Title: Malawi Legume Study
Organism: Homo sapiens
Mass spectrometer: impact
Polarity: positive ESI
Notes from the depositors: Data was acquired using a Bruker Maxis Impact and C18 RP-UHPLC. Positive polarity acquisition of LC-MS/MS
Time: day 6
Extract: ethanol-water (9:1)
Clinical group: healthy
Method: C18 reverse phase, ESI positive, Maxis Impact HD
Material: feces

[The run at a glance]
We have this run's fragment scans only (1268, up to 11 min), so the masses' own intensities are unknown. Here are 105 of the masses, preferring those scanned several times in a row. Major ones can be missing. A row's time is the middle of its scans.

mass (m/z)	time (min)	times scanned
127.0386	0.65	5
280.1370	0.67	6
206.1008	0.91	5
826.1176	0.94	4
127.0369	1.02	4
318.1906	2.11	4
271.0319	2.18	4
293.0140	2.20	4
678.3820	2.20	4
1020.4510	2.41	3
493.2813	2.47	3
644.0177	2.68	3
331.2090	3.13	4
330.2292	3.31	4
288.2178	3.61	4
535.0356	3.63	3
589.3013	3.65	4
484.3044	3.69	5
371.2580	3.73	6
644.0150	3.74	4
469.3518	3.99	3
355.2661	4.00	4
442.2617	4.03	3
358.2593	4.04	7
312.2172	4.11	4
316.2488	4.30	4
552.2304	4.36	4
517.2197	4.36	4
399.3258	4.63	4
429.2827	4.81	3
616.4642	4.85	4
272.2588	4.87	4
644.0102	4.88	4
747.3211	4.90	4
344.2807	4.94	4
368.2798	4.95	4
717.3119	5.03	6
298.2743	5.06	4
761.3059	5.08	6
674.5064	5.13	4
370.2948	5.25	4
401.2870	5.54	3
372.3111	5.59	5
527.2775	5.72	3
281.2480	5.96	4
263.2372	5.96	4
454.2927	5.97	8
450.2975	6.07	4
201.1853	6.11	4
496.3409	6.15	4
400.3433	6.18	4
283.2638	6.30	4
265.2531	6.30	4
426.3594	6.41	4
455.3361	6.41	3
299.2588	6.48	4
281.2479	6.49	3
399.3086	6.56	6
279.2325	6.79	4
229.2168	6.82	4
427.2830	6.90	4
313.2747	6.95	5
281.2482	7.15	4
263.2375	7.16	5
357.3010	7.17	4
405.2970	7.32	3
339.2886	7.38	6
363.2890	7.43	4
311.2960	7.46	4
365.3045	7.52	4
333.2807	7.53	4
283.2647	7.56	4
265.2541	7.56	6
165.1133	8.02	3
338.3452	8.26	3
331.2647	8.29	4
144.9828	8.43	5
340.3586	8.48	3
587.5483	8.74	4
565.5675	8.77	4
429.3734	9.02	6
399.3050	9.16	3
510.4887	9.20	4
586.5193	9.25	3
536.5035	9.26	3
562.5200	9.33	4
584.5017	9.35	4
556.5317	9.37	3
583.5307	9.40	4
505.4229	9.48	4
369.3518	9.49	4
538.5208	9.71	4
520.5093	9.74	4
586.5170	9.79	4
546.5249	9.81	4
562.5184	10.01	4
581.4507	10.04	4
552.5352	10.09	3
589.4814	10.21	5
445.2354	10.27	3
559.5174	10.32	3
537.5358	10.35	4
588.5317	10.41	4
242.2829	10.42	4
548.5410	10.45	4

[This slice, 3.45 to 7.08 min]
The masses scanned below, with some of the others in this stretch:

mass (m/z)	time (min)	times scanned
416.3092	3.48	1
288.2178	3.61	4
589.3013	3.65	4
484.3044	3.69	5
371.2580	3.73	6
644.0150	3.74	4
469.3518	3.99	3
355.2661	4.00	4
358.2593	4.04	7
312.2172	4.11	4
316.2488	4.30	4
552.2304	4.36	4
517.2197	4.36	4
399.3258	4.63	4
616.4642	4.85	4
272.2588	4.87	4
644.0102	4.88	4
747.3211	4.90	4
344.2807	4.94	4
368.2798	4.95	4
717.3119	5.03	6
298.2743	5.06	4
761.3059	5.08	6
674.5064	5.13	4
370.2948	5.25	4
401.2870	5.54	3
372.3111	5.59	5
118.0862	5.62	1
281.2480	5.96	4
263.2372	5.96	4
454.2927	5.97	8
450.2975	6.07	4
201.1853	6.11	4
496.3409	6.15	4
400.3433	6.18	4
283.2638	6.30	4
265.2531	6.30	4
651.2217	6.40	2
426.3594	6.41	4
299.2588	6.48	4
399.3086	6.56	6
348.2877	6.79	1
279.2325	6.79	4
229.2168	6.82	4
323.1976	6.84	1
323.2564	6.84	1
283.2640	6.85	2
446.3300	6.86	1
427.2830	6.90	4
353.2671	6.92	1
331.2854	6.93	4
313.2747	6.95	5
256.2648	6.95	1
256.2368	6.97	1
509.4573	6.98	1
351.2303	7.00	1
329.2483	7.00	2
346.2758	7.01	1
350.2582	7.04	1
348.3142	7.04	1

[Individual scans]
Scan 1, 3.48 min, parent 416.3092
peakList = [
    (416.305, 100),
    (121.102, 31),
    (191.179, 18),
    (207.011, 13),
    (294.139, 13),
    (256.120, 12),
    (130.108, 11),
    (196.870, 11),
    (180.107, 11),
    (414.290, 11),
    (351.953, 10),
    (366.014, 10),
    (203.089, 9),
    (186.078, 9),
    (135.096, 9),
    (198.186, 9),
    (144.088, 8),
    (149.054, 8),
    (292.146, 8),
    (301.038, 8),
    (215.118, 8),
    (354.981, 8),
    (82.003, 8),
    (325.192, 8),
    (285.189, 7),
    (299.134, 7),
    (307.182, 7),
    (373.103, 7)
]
By mass alone: 121.102 C9H13+. No formula scored well. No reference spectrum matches.

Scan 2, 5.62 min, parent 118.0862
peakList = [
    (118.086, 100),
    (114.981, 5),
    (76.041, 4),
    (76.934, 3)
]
Ion formula probably C5H12NO2+.

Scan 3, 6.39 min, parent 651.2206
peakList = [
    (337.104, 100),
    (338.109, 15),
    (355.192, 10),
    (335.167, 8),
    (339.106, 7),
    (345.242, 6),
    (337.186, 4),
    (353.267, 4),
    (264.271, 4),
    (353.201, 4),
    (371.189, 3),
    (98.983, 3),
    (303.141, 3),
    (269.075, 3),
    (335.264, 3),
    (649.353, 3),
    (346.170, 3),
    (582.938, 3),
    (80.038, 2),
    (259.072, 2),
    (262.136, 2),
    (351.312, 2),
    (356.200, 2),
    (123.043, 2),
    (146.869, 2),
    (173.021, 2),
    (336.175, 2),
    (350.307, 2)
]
Ion formula probably C36H36NaO10+. Estimated probability 0.55.
Fragment ions:
355.192: C22H27O4+
337.104: C18H18NaO5+

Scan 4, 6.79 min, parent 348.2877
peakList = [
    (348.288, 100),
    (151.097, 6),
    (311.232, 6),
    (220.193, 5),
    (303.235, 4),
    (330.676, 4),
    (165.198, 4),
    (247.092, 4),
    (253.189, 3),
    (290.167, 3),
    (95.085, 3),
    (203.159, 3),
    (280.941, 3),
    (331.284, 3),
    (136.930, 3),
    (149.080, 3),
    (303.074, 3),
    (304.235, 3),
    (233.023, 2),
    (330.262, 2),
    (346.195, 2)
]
Ion formula probably C22H38NO2+. A better scan would help confirm this.

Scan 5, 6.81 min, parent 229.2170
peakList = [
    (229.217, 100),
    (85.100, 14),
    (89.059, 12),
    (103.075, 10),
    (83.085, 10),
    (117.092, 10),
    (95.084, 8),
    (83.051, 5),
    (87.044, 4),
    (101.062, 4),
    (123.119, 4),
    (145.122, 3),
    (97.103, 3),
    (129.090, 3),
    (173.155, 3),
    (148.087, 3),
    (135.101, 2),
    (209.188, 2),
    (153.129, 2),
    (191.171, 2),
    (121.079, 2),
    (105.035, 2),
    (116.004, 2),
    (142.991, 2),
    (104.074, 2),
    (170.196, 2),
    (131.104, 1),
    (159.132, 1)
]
Ion formula C14H29O2+; adduct and structure open. A better scan would help confirm this.

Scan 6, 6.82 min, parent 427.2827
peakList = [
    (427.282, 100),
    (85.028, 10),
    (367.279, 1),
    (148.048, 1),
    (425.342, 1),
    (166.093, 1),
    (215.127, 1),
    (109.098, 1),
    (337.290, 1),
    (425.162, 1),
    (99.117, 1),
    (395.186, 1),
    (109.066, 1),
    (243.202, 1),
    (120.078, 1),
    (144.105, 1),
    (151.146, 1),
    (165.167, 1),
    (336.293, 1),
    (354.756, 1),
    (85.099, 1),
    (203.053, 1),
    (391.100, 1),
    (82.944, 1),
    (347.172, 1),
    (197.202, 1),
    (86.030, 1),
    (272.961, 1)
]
Ion formula probably C25H40NaO4+. A better scan would help confirm this. Estimated probability 0.70.
Fragment ions:
427.282: precursor
215.127: C11H19O4+
99.117: C7H15+
85.028: C4H5O2+

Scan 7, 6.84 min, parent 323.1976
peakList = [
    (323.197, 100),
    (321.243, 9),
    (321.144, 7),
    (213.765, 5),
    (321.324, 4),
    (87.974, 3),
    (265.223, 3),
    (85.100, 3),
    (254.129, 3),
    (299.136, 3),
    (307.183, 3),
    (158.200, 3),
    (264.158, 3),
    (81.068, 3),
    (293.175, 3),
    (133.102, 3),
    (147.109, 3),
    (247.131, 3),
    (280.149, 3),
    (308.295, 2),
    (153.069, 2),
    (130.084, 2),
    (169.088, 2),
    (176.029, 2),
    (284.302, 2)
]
Ion formula probably C20H28NaO2+. Another ion of the same compound would help confirm this.

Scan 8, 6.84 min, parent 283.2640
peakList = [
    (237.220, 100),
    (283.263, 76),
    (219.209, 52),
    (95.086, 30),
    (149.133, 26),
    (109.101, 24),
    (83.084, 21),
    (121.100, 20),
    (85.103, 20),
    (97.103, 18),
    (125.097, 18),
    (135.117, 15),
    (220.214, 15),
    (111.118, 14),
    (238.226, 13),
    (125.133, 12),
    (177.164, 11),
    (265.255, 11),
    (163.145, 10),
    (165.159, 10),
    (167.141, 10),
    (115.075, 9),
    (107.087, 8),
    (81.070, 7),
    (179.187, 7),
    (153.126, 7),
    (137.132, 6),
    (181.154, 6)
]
Ion formula C18H35O2+; adduct and structure open. A better scan would help confirm this.

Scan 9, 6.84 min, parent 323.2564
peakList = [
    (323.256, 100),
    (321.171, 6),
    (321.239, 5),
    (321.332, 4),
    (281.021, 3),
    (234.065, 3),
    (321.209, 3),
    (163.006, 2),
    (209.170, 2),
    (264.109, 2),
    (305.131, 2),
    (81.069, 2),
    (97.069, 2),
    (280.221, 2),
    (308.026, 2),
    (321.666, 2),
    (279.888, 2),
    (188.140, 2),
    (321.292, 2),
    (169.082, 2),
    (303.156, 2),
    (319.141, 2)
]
Ion formula probably C20H35O3+. A better scan would help confirm this.

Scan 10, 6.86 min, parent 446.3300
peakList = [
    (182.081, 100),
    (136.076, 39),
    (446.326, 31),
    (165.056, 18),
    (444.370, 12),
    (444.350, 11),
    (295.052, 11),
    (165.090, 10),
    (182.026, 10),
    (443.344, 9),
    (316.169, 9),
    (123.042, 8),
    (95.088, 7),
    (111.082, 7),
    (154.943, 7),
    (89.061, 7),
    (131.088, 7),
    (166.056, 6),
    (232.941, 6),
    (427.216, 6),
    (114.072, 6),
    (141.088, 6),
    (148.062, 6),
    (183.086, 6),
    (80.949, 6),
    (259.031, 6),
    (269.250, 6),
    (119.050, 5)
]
Ion formula C27H44NO4+; adduct and structure open. Estimated probability 0.96. Class: Carboxylic acids and derivatives. A better scan would help confirm this.
Fragment ions:
446.326: precursor
182.081: C9H12NO3+
165.090: C10H13O2+
165.056: C9H9O3+
148.062: C5H10NO4+
136.076: C8H10NO+
119.050: C8H7O+

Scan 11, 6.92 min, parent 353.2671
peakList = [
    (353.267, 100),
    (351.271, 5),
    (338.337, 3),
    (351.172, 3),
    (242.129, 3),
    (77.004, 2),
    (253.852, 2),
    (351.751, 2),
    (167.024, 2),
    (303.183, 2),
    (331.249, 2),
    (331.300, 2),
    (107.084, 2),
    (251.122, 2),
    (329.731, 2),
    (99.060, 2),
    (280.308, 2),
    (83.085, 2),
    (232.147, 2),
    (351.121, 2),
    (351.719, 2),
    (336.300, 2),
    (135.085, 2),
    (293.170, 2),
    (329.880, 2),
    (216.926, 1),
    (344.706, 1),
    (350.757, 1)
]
Ion formula probably C21H37O4+. A better scan would help confirm this.

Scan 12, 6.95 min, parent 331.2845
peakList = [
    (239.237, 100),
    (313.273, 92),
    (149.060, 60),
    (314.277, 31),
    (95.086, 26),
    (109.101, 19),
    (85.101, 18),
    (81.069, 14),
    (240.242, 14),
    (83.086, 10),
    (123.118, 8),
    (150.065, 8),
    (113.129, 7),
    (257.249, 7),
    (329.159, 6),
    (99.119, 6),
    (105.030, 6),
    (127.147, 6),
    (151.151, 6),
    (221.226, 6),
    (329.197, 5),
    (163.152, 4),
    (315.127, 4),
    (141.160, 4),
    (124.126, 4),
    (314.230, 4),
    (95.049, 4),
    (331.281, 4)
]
Tentatively the lipid MG 16:0 (C19H38O4, [M+H]+). Estimated probability 0.65.
Fragment ions:
331.281: precursor
313.273: C19H37O3+ (loss of H2O)
257.249: C16H33O2+ (loss of C3H6O2)
239.237: C16H31O+ (loss of C3H8O3)
221.226: C16H29+
109.101: C8H13+
95.086: C7H11+
85.101: C6H13+
83.086: C6H11+

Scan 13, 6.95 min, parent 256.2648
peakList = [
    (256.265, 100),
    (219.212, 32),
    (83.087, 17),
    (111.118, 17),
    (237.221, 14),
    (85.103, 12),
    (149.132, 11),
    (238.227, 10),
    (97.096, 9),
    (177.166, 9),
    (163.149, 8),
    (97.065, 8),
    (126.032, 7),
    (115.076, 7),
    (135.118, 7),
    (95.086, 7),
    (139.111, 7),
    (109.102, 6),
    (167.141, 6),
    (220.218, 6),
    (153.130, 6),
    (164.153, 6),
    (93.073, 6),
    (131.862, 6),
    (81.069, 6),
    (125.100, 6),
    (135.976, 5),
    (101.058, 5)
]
Ion formula C16H34NO+; adduct and structure open. A better scan would help confirm this.

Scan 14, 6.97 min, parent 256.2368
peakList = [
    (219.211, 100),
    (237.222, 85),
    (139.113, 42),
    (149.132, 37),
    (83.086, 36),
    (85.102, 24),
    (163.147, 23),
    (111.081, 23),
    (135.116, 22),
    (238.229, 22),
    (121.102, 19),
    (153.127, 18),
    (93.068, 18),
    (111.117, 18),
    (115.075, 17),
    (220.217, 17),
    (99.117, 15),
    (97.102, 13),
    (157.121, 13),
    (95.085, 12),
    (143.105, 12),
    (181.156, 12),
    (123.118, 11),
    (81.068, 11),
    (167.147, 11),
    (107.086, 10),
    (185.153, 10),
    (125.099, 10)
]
Ion formula C16H31O2+; adduct and structure open. The selected precursor is its M+1 isotope peak. Estimated probability 0.97.

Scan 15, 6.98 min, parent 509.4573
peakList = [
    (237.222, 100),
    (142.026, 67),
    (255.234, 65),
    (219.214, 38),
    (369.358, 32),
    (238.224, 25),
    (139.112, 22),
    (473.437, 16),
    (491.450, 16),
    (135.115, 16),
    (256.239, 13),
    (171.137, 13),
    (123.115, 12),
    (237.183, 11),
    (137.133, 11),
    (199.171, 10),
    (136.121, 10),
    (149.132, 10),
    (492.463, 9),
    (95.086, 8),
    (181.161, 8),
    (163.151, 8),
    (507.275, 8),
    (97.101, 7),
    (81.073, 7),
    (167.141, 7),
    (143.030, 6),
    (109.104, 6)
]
Ion formula C32H61O4+; adduct and structure open.

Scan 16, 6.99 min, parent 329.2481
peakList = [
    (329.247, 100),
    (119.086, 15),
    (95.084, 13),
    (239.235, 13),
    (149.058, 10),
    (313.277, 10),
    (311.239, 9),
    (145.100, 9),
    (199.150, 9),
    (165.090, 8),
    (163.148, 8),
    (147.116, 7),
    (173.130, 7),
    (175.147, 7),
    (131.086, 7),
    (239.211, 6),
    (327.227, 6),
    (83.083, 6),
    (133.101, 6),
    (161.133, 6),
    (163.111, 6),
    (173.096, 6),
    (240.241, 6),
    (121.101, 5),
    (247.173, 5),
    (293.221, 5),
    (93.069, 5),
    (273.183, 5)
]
Ion formula C22H33O2+; adduct and structure open.

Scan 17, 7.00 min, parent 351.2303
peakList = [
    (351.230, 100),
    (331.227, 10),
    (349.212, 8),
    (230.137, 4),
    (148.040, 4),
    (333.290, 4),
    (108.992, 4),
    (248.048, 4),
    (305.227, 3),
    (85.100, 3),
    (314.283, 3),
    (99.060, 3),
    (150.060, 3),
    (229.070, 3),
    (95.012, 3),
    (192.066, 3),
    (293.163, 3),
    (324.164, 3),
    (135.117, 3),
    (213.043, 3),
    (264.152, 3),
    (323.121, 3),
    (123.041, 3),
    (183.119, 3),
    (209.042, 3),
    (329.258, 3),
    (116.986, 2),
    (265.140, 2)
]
Ion formula C19H36KO3+; adduct and structure open. Another ion of the same compound would help confirm this.

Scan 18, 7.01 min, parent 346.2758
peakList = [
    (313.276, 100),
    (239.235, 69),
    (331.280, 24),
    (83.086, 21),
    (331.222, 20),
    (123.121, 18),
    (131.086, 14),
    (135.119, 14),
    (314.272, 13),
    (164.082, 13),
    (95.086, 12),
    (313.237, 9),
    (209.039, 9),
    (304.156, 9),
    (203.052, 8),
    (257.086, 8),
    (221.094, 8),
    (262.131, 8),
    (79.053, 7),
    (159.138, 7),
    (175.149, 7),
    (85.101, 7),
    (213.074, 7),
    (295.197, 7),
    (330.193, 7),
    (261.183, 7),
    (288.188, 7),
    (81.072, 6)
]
By mass alone: 159.138 C9H19O2+, 131.086 C10H11+, 95.086 C7H11+, 85.101 C6H13+, 83.086 C6H11+. No formula scored well. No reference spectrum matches.

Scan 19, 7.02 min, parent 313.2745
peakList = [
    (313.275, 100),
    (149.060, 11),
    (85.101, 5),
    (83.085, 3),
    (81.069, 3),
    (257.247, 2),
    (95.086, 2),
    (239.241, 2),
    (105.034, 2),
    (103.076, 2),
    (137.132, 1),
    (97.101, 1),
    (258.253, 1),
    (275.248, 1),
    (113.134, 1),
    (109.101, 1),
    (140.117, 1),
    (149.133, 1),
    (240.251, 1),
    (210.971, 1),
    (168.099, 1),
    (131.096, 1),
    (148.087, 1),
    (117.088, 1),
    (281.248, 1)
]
Appears at about the same time as scan 12, and together they fit one molecule, C19H38O4, as [M+H]+ there and [M+H-H2O]+ here. That would make the ion C19H37O3+.

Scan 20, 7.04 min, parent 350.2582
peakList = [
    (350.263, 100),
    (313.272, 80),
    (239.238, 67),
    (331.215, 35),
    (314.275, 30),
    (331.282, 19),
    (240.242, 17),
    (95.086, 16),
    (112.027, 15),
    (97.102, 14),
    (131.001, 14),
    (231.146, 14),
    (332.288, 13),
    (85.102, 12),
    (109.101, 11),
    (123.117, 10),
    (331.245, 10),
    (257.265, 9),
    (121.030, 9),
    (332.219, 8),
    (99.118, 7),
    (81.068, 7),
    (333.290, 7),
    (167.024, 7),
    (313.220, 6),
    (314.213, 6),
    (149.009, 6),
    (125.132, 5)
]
By mass alone: 125.132 C9H17+, 123.117 C9H15+, 109.101 C8H13+, 99.118 C7H15+, 97.102 C7H13+, 95.086 C7H11+. No formula scored well. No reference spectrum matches.

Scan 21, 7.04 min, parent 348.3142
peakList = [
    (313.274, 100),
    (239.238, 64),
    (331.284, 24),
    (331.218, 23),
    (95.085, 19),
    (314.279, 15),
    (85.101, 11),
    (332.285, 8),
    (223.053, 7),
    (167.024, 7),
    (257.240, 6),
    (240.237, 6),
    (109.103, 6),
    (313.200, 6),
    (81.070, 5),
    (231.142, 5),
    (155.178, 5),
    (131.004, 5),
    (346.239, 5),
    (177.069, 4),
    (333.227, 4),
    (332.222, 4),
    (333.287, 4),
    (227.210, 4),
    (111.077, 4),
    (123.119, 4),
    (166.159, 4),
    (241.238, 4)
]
By mass alone: 95.085 C7H11+, 85.101 C6H13+, 81.070 C6H9+. No formula scored well. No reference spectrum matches.

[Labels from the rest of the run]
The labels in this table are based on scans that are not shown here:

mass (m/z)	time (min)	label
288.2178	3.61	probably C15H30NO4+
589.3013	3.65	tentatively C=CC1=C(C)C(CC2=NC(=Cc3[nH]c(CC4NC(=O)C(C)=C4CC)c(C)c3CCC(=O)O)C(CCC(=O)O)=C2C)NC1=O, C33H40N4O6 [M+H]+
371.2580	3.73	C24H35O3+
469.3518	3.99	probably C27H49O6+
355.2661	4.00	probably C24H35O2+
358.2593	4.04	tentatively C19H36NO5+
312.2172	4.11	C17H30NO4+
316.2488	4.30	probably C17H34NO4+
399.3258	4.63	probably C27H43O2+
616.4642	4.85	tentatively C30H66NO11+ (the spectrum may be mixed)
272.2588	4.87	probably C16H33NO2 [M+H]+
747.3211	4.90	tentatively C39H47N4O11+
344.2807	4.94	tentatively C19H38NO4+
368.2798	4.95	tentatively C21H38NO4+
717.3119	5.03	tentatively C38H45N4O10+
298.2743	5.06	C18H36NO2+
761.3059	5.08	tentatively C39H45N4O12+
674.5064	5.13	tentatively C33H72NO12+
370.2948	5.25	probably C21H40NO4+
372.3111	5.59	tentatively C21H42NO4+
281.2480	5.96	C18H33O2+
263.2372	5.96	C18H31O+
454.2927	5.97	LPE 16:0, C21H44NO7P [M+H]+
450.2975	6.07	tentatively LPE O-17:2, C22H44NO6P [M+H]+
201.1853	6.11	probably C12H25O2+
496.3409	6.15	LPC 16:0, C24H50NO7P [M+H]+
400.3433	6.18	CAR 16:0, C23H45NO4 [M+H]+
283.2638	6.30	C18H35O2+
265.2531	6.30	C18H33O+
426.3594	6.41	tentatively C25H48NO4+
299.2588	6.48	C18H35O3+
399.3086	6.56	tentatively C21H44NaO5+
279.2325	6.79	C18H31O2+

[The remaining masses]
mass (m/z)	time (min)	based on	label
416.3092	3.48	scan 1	no label
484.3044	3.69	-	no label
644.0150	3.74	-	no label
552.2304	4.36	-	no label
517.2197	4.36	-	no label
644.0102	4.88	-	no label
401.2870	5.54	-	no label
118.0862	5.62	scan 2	tentatively C5H12NO2+
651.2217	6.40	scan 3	tentatively C36H36NaO10+
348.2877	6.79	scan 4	tentatively C22H38NO2+
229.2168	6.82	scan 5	probably C14H29O2+
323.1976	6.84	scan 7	tentatively C20H28NaO2+
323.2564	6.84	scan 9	tentatively C20H35O3+
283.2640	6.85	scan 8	probably C18H35O2+
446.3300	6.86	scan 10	probably C27H44NO4+
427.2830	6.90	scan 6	tentatively C25H40NaO4+
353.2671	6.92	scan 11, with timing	tentatively C21H37O4+, though it may just be [M+Na]+ of the molecule that gives 331.2854 (tentatively MG 16:0)
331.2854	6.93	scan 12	tentatively MG 16:0, C19H38O4 [M+H]+
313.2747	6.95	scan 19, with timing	probably [M+H-H2O]+ of the molecule that gives 331.2854 (tentatively MG 16:0)
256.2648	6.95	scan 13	probably C16H34NO+
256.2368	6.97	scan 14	perhaps an isotope peak of C16H31O2+
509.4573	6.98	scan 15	probably C32H61O4+
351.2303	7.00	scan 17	probably C19H36KO3+
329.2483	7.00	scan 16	probably C22H33O2+
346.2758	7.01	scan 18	no label
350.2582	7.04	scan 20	no label
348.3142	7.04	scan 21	no label

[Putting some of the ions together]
- At 6.93 min, 2 masses probably come from one molecule, tentatively MG 16:0 (C19H38O4): 331.2854 [M+H]+ and 313.2747 [M+H-H2O]+.